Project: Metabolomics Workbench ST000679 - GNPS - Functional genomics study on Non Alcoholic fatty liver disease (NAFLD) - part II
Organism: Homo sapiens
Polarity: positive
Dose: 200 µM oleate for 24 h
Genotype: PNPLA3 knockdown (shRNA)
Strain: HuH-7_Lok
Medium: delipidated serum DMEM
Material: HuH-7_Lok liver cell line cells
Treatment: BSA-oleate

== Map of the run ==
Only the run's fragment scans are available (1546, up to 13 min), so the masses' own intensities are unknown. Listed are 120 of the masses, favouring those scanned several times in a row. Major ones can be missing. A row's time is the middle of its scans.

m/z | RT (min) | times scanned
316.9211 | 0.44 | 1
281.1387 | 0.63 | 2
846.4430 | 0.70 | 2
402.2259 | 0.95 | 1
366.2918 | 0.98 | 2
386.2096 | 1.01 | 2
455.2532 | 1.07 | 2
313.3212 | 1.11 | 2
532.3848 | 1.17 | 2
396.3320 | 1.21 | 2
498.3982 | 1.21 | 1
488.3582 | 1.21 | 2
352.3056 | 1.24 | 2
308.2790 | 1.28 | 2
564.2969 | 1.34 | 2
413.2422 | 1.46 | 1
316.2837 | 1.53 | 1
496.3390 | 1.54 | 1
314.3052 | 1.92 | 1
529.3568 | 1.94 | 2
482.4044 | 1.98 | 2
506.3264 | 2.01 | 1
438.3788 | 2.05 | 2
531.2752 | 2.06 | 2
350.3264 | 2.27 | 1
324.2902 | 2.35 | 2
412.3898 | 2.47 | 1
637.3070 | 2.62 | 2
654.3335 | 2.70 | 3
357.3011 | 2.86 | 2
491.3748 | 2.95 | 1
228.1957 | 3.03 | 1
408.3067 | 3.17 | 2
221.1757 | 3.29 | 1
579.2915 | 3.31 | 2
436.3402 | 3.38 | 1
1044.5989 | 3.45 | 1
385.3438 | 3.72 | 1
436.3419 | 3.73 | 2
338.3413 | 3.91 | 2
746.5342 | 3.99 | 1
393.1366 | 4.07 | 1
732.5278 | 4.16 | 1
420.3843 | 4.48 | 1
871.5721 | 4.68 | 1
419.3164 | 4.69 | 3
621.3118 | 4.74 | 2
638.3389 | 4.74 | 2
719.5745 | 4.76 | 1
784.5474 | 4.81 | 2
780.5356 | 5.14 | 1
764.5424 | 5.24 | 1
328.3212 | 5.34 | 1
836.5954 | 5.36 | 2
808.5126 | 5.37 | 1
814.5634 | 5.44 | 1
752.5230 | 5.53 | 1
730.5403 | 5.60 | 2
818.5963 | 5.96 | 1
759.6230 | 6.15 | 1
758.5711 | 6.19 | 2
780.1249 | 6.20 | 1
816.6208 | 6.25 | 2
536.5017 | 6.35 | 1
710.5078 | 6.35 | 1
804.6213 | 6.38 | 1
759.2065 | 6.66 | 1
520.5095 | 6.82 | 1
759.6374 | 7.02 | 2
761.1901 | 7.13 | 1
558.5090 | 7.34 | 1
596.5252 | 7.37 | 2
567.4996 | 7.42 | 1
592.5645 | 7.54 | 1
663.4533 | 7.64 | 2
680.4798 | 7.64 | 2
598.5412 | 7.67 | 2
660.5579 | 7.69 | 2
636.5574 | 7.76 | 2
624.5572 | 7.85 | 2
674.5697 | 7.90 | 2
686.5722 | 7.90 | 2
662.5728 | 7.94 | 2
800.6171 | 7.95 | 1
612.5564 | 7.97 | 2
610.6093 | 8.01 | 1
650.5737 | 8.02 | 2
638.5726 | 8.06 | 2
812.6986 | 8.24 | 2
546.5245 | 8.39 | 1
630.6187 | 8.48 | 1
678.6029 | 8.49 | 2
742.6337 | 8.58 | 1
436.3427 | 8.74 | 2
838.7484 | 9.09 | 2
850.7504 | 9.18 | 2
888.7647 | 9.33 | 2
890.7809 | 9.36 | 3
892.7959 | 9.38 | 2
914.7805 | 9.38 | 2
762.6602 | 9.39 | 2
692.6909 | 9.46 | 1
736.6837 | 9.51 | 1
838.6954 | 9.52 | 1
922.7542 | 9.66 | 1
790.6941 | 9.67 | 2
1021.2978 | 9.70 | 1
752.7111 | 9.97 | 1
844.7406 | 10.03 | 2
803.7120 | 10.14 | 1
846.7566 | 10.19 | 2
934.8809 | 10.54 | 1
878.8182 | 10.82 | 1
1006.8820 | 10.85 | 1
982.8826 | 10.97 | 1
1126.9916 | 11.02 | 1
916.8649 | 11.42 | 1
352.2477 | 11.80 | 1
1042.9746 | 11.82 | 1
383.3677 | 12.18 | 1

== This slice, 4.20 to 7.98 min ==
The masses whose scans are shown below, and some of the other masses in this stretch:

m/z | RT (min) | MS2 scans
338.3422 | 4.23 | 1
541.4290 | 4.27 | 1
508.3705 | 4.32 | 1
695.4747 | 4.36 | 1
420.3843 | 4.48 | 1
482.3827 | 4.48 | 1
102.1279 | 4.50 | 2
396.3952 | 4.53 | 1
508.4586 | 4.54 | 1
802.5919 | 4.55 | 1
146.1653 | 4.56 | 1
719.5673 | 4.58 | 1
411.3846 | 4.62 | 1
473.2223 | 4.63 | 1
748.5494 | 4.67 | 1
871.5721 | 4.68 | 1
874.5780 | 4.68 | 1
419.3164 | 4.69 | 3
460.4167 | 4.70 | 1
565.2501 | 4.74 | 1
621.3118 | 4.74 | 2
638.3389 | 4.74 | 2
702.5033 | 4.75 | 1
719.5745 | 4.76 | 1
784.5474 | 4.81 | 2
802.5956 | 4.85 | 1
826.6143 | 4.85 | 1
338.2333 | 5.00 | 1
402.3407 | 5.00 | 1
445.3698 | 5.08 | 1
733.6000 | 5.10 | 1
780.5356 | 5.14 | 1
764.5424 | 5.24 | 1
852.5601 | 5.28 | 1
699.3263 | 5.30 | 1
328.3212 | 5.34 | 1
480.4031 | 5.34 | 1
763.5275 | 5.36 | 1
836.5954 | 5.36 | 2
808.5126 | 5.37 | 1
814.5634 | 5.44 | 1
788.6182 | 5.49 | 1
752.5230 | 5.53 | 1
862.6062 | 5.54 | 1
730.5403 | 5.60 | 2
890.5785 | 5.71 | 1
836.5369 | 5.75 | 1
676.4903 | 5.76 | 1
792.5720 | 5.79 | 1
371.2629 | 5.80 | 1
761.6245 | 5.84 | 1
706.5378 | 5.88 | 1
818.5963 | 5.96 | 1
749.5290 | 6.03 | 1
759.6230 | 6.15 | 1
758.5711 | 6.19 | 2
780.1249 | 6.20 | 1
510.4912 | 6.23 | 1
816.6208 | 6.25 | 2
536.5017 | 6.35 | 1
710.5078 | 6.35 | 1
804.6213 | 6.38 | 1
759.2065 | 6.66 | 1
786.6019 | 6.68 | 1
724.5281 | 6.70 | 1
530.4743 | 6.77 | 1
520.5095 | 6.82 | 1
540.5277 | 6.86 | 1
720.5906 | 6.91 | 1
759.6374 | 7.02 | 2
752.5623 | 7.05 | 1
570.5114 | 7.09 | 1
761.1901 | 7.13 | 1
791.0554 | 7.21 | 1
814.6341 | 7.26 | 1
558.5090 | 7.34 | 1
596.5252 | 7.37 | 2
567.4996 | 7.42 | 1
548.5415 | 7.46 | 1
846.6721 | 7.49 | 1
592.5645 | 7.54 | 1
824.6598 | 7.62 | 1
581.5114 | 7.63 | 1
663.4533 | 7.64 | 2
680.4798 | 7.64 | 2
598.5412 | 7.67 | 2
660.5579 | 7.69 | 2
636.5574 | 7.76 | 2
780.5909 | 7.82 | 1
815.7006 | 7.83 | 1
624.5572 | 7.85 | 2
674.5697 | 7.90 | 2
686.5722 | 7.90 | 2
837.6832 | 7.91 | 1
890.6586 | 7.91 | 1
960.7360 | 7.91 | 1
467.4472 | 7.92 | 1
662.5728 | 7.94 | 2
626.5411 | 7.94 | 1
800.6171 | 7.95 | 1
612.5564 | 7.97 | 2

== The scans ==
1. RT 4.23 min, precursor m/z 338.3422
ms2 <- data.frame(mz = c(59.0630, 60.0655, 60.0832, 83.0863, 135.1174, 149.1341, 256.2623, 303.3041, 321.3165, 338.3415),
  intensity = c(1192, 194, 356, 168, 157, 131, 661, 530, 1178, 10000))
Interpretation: The ion is C22H44NO+. Estimated probability 0.99. Class: Fatty Acyls.
Assigned peaks: 338.3415 = C22H44NO+ precursor; 321.3165 = C22H41O+ (NH3 lost); 303.3041 = C22H39+ (H2O + NH3 lost); 256.2623 = C16H34NO+ (C6H10 lost); 135.1174 = C10H15+; 83.0863 = C6H11+

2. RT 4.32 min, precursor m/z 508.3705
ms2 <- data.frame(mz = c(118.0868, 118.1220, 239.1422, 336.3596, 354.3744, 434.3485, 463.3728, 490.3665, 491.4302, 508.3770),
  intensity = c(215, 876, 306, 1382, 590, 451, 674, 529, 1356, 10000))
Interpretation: Small ions: 118.1220 C6H16NO+, 118.0868 C5H12NO2+.

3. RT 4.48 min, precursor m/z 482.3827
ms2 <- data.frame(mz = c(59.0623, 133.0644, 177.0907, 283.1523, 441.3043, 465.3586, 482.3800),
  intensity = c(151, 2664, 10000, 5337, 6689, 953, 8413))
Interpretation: Best ion formula, uncertain: C28H52NO5+. Estimated probability 0.64.
Assigned peaks: 482.3800 = C28H52NO5+ precursor; 465.3586 = C28H49O5+ (NH3 lost); 283.1523 = C15H23O5+; 177.0907 = C11H13O2+; 133.0644 = C9H9O+

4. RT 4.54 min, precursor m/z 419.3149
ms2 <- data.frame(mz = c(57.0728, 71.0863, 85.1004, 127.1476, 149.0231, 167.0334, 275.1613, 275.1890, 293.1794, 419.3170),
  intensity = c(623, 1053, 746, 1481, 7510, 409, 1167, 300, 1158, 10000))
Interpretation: Likely Diisononyl phthalate, CC(C)CCCCCCOC(=O)c1ccccc1C(=O)OCCCCCCC(C)C or a close isomer (C26H42O4, [M+H]+). Estimated probability 0.76.
Assigned peaks: 419.3170 = C26H43O4+ precursor; 167.0334 = C8H7O4+; 149.0231 = C8H5O3+; 127.1476 = C9H19+; 85.1004 = C6H13+; 71.0863 = C5H11+

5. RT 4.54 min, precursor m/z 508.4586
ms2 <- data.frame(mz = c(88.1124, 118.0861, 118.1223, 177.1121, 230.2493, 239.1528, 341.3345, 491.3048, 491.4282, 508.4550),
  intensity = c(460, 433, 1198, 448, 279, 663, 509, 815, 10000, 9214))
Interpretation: [M+NH4]+ of C28H58O6; a weak lead is 2-[2-[2-[2-(2-octadecoxyethoxy)ethoxy]ethoxy]ethoxy]ethanol, CCCCCCCCCCCCCCCCCCOCCOCCOCCOCCOCCO or something close to it. Estimated probability 0.53.
Assigned peaks: 508.4550 = C28H62NO6+ precursor; 491.4282 = C28H59O6+ (NH3 lost)

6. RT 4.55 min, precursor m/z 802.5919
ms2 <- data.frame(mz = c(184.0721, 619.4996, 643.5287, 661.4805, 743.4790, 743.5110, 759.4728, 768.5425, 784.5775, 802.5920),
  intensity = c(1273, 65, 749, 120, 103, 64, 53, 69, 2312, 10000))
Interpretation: Best ion formula, uncertain: C44H85NO9P+. This scan alone may not settle the call.

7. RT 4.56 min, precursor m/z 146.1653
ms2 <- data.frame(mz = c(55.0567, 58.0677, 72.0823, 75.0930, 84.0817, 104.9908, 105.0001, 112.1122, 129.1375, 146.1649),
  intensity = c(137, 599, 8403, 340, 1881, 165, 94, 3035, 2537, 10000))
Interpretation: Best ion formula, uncertain: C7H20N3+. This spectrum alone may not be enough to confirm it. Some main peaks are unassigned, so the spectrum may be mixed.

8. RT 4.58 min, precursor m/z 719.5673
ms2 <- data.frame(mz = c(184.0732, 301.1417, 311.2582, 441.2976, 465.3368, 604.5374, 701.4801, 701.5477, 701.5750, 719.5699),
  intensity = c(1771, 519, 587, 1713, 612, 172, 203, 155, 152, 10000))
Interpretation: Likely formula C39H79N2O7P ([M+H]+, ion C39H80N2O7P+). This scan alone may not settle the call. Estimated probability 0.82.
Assigned peaks: 719.5699 = C39H80N2O7P+ precursor; 441.2976 = C21H46O7P+; 311.2582 = C19H35O3+; 184.0732 = C5H15NO4P+

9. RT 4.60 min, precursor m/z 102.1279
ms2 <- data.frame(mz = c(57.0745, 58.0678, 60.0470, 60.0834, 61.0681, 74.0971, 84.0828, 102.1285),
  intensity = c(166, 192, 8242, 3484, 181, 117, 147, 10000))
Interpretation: Best ion formula, uncertain: C6H16N+.

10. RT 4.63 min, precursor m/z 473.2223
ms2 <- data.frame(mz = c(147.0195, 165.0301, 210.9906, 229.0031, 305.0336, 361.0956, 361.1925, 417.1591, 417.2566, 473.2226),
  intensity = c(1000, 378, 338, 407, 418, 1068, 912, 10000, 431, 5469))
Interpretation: Precursor loses C4H8 to 417.1591. Tentative formulas, best first: C23H39O6P2+ 0.33.

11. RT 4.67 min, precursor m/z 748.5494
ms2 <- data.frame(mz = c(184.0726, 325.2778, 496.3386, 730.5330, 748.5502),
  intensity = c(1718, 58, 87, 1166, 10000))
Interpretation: Best ion formula, uncertain: C40H79NO9P+. Estimated probability 0.78.
Assigned peaks: 748.5502 = C40H79NO9P+ precursor; 730.5330 = C40H77NO8P+ (H2O lost); 496.3386 = C24H51NO7P+; 184.0726 = C5H15NO4P+

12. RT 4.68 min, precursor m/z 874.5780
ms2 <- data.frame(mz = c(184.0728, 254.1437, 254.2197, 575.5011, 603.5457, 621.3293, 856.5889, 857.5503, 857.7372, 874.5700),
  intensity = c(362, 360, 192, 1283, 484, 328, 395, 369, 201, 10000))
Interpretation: Precursor loses NH3 to 857.5503.

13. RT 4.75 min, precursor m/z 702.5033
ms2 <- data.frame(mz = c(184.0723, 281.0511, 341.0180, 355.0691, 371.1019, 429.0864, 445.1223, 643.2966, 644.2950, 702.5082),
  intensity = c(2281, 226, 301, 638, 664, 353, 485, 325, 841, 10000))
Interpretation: Likely formula C38H72NO8P ([M+H]+, ion C38H73NO8P+).

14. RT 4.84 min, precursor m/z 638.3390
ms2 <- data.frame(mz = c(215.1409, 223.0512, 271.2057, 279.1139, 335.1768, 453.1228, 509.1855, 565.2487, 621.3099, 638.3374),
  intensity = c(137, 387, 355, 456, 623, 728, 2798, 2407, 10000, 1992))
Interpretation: Best ion formula, uncertain: C33H54NO7P2+. Estimated probability 0.59.
Chance of each structure for C33H50O7P2 [M+NH4]+: CC(C)(C)c1ccc(OP2OCC3(CO2)COP(=O)(Oc2ccc(C(C)(C)C)cc2C(C)(C)C)OC3)c(C(C)(C)C)c1 0.39; other 0.61
Assigned peaks: 638.3374 = C33H54NO7P2+ precursor; 621.3099 = C33H51O7P2+ (NH3 lost); 565.2487 = C29H43O7P2+ (C4H11N lost); 509.1855 = C25H35O7P2+; 453.1228 = C21H27O7P2+; 335.1768 = C19H28O3P+; 279.1139 = C15H20O3P+

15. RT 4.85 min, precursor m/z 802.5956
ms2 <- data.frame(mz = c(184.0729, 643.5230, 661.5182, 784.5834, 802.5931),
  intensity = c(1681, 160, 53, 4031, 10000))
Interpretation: Probably PC 36:2;O, C44H84NO9P, as [M+H]+. This scan alone may not settle the call. Estimated probability 0.71.
Assigned peaks: 802.5931 = C44H85NO9P+ precursor; 784.5834 = C44H83NO8P+ (H2O lost); 184.0729 = C5H15NO4P+

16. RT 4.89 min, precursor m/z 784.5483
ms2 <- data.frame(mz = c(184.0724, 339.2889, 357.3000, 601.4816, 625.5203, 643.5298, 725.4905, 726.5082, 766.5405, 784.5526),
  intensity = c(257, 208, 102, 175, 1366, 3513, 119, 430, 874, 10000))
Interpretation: Best ion formula, uncertain: C43H79NO9P+. Estimated probability 0.87. Class: Glycerophospholipids.
Assigned peaks: 784.5526 = C43H79NO9P+ precursor; 766.5405 = C43H77NO8P+ (H2O lost); 726.5082 = C40H73NO8P+ (C3H6O lost); 643.5298 = C41H71O5+; 625.5203 = C41H69O4+; 601.4816 = C38H65O5+; 339.2889 = C21H39O3+; 184.0724 = C5H15NO4P+

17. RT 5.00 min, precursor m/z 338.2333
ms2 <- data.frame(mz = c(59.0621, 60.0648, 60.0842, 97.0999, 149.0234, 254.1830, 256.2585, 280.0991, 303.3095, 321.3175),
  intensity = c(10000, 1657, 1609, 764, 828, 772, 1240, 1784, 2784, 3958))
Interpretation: Best ion formula, uncertain: C19H32NO4+. This spectrum alone may not be enough to confirm it.

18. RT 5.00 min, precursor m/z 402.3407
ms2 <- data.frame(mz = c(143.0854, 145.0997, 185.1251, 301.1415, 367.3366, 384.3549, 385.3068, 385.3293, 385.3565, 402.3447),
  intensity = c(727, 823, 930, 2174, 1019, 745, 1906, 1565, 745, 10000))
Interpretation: Small ions: 143.0854 C11H11+.

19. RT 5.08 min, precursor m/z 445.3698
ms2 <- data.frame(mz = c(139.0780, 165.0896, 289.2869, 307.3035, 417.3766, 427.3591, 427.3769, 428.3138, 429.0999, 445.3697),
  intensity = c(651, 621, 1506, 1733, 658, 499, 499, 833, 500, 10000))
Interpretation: Best ion formula, uncertain: C29H49O3+. This scan alone may not settle the call.

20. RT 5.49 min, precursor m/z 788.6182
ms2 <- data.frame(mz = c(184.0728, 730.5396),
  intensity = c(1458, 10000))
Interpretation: A weak lead: PC 36:1, C44H86NO8P, [M+H]+. Estimated probability 0.68.
Assigned peaks: 730.5396 = C40H77NO8P+ (C4H10 lost); 184.0728 = C5H15NO4P+

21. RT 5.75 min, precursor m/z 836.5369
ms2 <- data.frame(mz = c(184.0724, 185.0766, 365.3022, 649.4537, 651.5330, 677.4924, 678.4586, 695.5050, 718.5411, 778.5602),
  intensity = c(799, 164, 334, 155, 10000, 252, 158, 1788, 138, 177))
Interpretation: Best ion formula, uncertain: C46H79NO10P+.

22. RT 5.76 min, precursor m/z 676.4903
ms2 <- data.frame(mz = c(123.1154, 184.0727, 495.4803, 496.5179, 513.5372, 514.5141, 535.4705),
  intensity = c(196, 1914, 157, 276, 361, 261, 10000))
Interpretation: The ion is C36H71NO8P+. This scan alone may not settle the call. Estimated probability 0.93.
Assigned peaks: 535.4705 = C34H63O4+; 184.0727 = C5H15NO4P+

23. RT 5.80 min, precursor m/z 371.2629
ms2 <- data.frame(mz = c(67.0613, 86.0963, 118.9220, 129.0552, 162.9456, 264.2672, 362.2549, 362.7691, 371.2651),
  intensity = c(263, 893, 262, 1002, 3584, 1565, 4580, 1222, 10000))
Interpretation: Small ions: 129.0552 C6H9O3+, 86.0963 C5H12N+. Commonly read as 86.0963 (leucine or isoleucine immonium), though other structures fit.

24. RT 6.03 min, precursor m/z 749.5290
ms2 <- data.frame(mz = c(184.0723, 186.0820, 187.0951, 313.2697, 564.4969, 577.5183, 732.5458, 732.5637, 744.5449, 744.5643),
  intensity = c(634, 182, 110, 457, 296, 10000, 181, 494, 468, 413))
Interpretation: Likely formula C40H77O10P ([M+H]+, ion C40H78O10P+). This scan alone may not settle the call. Estimated probability 0.87.
Assigned peaks: 577.5183 = C37H69O4+

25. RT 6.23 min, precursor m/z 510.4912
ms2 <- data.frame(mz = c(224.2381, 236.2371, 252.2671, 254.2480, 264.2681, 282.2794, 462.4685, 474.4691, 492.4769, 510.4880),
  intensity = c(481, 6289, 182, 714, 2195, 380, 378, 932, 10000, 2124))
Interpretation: A weak lead: Cer 32:1;O2, C32H63NO3, [M+H]+. Estimated probability 0.65.
Assigned peaks: 510.4880 = C32H64NO3+ precursor; 492.4769 = C32H62NO2+ (H2O lost); 474.4691 = C32H60NO+ (2 H2O lost); 264.2681 = C18H34N+; 254.2480 = C16H32NO+; 236.2371 = C16H30N+; 224.2381 = C15H30N+

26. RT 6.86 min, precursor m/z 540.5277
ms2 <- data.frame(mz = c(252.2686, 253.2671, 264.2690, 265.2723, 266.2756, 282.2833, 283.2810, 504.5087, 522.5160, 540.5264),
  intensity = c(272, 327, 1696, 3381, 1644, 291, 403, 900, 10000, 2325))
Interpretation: Best ion formula, uncertain: C34H68NO3+. The selected precursor is its M+2 isotope peak.

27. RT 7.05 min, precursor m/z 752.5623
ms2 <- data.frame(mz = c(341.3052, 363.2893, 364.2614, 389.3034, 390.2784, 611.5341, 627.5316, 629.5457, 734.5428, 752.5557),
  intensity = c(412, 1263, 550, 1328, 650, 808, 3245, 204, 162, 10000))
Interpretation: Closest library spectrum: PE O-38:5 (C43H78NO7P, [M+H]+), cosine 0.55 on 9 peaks; too weak to name it.

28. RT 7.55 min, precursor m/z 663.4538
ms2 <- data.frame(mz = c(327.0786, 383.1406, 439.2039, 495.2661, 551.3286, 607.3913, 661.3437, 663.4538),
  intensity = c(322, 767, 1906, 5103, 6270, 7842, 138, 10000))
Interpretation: Neutral formula C42H63O4P ([M+H]+); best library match Tris(2,4-di-tert-butylphenyl)phosphate, SMILES CC(C)(C)c1ccc(OP(=O)(Oc2ccc(C(C)(C)C)cc2C(C)(C)C)Oc2ccc(C(C)(C)C)cc2C(C)(C)C)c(C(C)(C)C)c1.
Assigned peaks: 663.4538 = C42H64O4P+ precursor; 607.3913 = C38H56O4P+ (C4H8 lost); 551.3286 = C34H48O4P+; 495.2661 = C30H40O4P+; 439.2039 = C26H32O4P+; 383.1406 = C22H24O4P+

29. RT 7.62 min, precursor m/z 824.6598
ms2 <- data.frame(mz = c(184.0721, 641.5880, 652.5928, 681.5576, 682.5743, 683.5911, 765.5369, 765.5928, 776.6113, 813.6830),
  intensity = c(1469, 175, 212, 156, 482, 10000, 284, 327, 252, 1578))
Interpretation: Likely formula C48H90NO7P ([M+H]+, ion C48H91NO7P+). Estimated probability 0.78.
Assigned peaks: 682.5743 = C37H81NO7P+; 184.0721 = C5H15NO4P+

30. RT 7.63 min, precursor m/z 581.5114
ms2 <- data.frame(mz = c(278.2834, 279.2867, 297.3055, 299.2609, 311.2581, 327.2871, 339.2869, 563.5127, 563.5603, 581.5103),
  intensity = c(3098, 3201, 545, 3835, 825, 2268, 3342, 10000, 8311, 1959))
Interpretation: Best ion formula, uncertain: C36H69O5+. Some main peaks are unassigned, so the spectrum may be mixed.

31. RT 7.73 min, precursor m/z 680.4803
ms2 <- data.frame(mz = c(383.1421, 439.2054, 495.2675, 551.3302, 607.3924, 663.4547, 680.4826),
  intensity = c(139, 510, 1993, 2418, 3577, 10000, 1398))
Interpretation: Comes out with scan 28, and the two masses fit one molecule, C42H63O4P, as [M+H]+ there and [M+NH4]+ here. Likely Tris(2,4-di-tert-butylphenyl)phosphate, CC(C)(C)c1ccc(OP(=O)(Oc2ccc(C(C)(C)C)cc2C(C)(C)C)Oc2ccc(C(C)(C)C)cc2C(C)(C)C)c(C(C)(C)C)c1 (C42H63O4P, [M+NH4]+). Estimated probability 0.73. Class: Organic phosphoric acids and derivatives.
Chance of each structure for C42H63O4P [M+NH4]+: Tris(2,4-di-tert-butylphenyl)phosphate, CC(C)(C)c1ccc(OP(=O)(Oc2ccc(C(C)(C)C)cc2C(C)(C)C)Oc2ccc(C(C)(C)C)cc2C(C)(C)C)c(C(C)(C)C)c1 0.73; tris(3,5-ditert-butylphenyl) phosphate, CC(C)(C)c1cc(OP(=O)(Oc2cc(C(C)(C)C)cc(C(C)(C)C)c2)Oc2cc(C(C)(C)C)cc(C(C)(C)C)c2)cc(C(C)(C)C)c1 0.04; other 0.23
Assigned peaks: 680.4826 = C42H67NO4P+ precursor; 663.4547 = C42H64O4P+ (NH3 lost); 607.3924 = C38H56O4P+ (C4H11N lost); 551.3302 = C34H48O4P+; 495.2675 = C30H40O4P+; 439.2054 = C26H32O4P+

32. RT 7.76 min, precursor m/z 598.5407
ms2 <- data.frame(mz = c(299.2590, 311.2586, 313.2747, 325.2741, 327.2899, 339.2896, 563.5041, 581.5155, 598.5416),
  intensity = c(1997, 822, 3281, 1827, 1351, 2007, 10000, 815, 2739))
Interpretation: Lipid: DG 33:1 (C36H68O5, [M+NH4]+).
Assigned peaks: 598.5416 = C36H72NO5+ precursor; 581.5155 = C36H69O5+ (NH3 lost); 563.5041 = C36H67O4+ (H2O + NH3 lost); 339.2896 = C21H39O3+; 327.2899 = C20H39O3+; 325.2741 = C20H37O3+; 313.2747 = C19H37O3+; 311.2586 = C19H35O3+; 299.2590 = C18H35O3+

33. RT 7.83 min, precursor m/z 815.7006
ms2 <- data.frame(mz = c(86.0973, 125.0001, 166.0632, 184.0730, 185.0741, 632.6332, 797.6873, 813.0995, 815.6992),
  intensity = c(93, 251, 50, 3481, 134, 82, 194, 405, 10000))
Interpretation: Level 3: SM 42:1;O2 | C47H95N2O6P | [M+H]+.
Assigned peaks: 815.6992 = C47H96N2O6P+ precursor; 797.6873 = C47H94N2O5P+ (H2O lost); 184.0730 = C5H15NO4P+; 125.0001 = C2H6O4P+

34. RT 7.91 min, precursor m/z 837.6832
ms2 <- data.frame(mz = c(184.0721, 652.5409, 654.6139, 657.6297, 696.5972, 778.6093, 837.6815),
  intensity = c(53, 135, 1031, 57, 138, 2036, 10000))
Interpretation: Comes out with scan 33, and the two masses fit one molecule, C47H95N2O6P, as [M+H]+ there and [M+Na]+ here. Probably SM 42:1;O2, C47H95N2O6P, as [M+Na]+. Estimated probability 0.77.
Assigned peaks: 837.6815 = C47H95N2NaO6P+ precursor; 778.6093 = C44H86NNaO6P+ (C3H9N lost)

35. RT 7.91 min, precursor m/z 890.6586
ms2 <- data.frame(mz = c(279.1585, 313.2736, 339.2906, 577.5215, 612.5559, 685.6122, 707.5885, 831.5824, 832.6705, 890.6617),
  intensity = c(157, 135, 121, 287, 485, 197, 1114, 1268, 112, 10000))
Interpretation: Likely formula C50H94NO8P ([M+Na]+, ion C50H94NNaO8P+). Estimated probability 0.90.
Assigned peaks: 890.6617 = C50H94NNaO8P+ precursor; 831.5824 = C47H85NaO8P+ (C3H9N lost); 612.5559 = C37H74NO5+; 577.5215 = C37H69O4+; 339.2906 = C21H39O3+; 313.2736 = C19H37O3+; 279.1585 = C16H23O4+

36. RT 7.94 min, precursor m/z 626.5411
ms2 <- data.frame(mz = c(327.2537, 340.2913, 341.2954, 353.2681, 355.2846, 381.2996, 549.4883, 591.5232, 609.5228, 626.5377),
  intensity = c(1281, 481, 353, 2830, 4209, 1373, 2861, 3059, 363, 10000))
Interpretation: Best ion formula, uncertain: C37H72NO6+. Estimated probability 0.89.
Assigned peaks: 626.5377 = C37H72NO6+ precursor; 591.5232 = C37H69NO4+•; 549.4883 = C35H65O4+ (C2H7NO2 lost); 381.2996 = C23H41O4+; 355.2846 = C21H39O4+; 353.2681 = C21H37O4+; 327.2537 = C19H35O4+

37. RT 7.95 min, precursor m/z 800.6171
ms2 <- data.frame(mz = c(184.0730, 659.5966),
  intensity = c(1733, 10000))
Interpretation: The ion is C45H87NO8P+. Estimated probability 1.00.
Assigned peaks: 659.5966 = C43H79O4+; 184.0730 = C5H15NO4P+

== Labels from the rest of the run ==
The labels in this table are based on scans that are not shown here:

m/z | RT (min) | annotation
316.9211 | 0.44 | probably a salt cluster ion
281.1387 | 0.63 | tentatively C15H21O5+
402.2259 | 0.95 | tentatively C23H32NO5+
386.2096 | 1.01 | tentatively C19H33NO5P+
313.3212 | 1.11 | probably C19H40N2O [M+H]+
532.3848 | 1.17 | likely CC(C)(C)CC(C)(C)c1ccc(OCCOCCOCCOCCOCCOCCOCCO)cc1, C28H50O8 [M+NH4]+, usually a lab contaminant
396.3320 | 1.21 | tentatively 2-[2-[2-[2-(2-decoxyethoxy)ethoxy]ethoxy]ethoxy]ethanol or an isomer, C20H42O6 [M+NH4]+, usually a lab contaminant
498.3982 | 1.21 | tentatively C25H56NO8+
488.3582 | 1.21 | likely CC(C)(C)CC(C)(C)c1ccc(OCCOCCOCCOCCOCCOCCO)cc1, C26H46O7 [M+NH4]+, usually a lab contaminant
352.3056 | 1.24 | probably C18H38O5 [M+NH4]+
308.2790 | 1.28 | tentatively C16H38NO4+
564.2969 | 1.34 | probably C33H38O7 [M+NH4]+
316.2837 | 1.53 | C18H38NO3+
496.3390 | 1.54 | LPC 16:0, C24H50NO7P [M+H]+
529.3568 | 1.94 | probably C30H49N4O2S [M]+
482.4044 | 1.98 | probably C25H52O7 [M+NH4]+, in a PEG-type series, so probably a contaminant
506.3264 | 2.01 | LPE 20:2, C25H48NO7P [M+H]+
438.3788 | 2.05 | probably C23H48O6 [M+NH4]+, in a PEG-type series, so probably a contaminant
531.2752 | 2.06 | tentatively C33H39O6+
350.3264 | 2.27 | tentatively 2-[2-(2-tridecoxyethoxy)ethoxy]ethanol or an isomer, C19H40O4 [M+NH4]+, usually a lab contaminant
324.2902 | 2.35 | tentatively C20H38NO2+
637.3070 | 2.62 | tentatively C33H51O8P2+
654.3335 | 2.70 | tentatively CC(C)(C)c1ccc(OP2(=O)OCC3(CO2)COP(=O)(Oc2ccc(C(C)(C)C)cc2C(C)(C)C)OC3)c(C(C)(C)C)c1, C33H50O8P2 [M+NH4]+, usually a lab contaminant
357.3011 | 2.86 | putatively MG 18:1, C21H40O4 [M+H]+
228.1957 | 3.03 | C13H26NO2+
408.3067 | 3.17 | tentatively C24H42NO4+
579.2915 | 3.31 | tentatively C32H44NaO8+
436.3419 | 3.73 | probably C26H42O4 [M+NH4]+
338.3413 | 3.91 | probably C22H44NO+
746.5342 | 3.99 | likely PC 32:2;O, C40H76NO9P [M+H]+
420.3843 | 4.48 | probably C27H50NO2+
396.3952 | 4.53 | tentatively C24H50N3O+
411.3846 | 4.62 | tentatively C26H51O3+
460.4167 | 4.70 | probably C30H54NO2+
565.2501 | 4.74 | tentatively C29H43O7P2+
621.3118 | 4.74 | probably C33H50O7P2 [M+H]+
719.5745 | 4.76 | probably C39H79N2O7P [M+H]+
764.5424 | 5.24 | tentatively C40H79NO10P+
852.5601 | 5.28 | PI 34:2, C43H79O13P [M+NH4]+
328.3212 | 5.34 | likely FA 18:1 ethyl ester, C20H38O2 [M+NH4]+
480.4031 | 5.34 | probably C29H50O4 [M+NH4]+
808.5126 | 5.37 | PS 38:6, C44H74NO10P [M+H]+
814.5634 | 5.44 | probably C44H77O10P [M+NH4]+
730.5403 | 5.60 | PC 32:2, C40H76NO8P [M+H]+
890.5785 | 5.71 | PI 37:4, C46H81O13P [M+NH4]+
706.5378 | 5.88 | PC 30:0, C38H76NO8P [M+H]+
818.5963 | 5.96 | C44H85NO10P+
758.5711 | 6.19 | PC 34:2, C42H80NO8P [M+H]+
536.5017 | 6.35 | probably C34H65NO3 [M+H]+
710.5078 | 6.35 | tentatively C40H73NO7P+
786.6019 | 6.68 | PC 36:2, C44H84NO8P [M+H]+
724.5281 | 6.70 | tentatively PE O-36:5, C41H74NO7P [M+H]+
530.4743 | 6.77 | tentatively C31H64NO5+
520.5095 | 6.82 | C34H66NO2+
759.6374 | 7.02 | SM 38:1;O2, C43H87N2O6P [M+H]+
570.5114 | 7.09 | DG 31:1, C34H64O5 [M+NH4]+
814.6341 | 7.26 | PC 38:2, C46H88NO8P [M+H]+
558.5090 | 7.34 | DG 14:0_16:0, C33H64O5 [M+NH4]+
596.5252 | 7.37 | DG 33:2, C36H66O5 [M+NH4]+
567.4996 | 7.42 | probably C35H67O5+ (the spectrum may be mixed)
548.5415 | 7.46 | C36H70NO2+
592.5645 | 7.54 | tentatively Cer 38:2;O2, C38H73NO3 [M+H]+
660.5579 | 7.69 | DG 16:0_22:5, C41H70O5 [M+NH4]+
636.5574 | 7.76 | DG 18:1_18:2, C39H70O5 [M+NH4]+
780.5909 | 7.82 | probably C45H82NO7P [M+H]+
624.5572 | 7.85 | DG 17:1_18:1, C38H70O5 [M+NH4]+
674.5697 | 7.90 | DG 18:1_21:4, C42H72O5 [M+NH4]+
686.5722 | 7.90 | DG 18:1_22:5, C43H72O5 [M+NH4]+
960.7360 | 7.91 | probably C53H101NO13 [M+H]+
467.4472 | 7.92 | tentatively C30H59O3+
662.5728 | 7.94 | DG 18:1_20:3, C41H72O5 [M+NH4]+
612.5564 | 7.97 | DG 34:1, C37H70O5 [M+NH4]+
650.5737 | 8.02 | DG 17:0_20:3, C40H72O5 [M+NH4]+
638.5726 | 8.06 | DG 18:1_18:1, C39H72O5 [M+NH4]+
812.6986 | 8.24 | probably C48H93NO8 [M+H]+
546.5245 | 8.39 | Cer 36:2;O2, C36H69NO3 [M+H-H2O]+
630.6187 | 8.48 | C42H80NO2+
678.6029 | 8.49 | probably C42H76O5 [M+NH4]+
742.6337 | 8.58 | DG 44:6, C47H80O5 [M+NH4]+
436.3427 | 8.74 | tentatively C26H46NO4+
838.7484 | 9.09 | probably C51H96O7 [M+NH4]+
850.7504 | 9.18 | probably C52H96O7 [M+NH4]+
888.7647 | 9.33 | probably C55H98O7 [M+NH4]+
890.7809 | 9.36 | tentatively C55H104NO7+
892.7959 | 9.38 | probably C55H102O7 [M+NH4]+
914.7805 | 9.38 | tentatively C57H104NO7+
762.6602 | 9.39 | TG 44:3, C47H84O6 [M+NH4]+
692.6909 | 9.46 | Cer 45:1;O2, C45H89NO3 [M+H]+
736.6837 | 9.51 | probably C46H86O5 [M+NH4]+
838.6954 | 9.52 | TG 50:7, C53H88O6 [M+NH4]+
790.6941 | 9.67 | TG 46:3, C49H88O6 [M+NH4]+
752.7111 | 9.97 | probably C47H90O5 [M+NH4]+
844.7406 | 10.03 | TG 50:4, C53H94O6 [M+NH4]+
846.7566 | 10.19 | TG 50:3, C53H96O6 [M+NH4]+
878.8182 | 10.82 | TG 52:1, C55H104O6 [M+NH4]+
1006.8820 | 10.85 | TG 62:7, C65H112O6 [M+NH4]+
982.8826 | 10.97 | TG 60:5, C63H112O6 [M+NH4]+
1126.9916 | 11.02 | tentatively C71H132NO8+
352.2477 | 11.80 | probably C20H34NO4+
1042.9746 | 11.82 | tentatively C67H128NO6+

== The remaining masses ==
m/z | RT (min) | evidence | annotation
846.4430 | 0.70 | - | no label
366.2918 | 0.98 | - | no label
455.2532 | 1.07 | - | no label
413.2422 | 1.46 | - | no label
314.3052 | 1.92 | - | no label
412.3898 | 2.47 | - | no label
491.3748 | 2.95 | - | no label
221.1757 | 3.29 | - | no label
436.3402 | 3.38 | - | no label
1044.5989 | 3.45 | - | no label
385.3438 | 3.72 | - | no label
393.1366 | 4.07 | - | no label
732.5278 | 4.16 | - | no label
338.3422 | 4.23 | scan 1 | C22H44NO+
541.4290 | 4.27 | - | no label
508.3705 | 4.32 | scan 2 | no label
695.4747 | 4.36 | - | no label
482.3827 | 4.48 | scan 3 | tentatively C28H52NO5+
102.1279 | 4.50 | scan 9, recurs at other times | tentatively C6H16N+ (perhaps background, or a peak's tail)
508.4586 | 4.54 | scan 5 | tentatively 2-[2-[2-[2-(2-octadecoxyethoxy)ethoxy]ethoxy]ethoxy]ethanol or an isomer, C28H58O6 [M+NH4]+, usually a lab contaminant
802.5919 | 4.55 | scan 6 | tentatively C44H85NO9P+
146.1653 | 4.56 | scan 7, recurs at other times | tentatively C7H20N3+ (the spectrum may be mixed) (perhaps background, or a peak's tail)
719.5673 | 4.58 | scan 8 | probably C39H79N2O7P [M+H]+
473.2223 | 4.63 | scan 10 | no label
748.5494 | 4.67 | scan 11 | tentatively C40H79NO9P+
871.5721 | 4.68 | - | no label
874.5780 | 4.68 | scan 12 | no label
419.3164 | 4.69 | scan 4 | likely Diisononyl phthalate or an isomer, C26H42O4 [M+H]+, usually a lab contaminant
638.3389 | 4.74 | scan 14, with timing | probably [M+NH4]+ of the molecule that gives 621.3118 (C33H50O7P2)
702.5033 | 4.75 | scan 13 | probably C38H72NO8P [M+H]+
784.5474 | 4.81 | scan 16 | tentatively C43H79NO9P+
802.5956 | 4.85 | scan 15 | likely PC 36:2;O, C44H84NO9P [M+H]+
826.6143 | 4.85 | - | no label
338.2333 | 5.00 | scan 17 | tentatively C19H32NO4+
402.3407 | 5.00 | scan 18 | no label
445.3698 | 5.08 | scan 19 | tentatively C29H49O3+
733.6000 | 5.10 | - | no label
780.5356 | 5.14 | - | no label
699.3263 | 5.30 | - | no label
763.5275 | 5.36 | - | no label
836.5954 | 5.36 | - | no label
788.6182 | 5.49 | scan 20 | tentatively PC 36:1, C44H86NO8P [M+H]+
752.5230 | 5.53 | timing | probably [M+Na]+ of the molecule that gives 730.5403 (PC 32:2)
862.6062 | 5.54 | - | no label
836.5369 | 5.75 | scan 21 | tentatively C46H79NO10P+
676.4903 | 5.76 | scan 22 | probably C36H71NO8P+
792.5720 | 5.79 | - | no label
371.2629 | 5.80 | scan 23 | no label
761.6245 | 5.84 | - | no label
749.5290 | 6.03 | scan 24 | probably C40H77O10P [M+H]+
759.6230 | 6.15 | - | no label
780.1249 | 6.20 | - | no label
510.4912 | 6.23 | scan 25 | tentatively Cer 32:1;O2, C32H63NO3 [M+H]+
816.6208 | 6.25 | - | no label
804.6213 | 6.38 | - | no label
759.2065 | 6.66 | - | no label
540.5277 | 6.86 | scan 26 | perhaps an isotope peak of C34H68NO3+
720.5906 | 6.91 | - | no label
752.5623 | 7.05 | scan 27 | no label
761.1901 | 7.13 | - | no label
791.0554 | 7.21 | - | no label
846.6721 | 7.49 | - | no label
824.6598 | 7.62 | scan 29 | probably C48H90NO7P [M+H]+
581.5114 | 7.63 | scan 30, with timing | probably [M+H]+ of the molecule that gives 598.5412 (DG 33:1)
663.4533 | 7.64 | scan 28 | putatively Tris(2,4-di-tert-butylphenyl)phosphate, C42H63O4P [M+H]+, usually a lab contaminant
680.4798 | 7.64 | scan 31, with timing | probably [M+NH4]+ of the molecule that gives 663.4533 (putatively Tris(2,4-di-tert-butylphenyl)phosphate), usually a lab contaminant
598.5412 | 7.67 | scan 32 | DG 33:1, C36H68O5 [M+NH4]+
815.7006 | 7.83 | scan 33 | SM 42:1;O2, C47H95N2O6P [M+H]+
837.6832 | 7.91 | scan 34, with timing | probably [M+Na]+ of the molecule that gives 815.7006 (SM 42:1;O2)
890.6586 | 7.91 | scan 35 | probably C50H94NO8P [M+Na]+
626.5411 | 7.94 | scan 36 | tentatively C37H72NO6+
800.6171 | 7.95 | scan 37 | C45H87NO8P+
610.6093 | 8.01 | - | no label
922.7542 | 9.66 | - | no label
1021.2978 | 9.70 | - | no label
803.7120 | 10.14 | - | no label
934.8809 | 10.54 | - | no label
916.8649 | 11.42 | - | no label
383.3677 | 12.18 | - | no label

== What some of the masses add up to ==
- At 4.74 min, 2 masses probably come from one molecule, C33H50O7P2: 621.3118 [M+H]+ and 638.3389 [M+NH4]+.
- At 5.60 min, 2 masses probably come from one molecule, PC 32:2 (C40H76NO8P): 730.5403 [M+H]+ and 752.5230 [M+Na]+.
- At 7.64 min, 2 masses probably come from one molecule, putatively Tris(2,4-di-tert-butylphenyl)phosphate (C42H63O4P), usually a lab contaminant: 663.4533 [M+H]+ and 680.4798 [M+NH4]+.
- At 7.67 min, 2 masses probably come from one molecule, DG 33:1 (C36H68O5): 598.5412 [M+NH4]+ and 581.5114 [M+H]+.
- At 7.83 min, 2 masses probably come from one molecule, SM 42:1;O2 (C47H95N2O6P): 815.7006 [M+H]+ and 837.6832 [M+Na]+.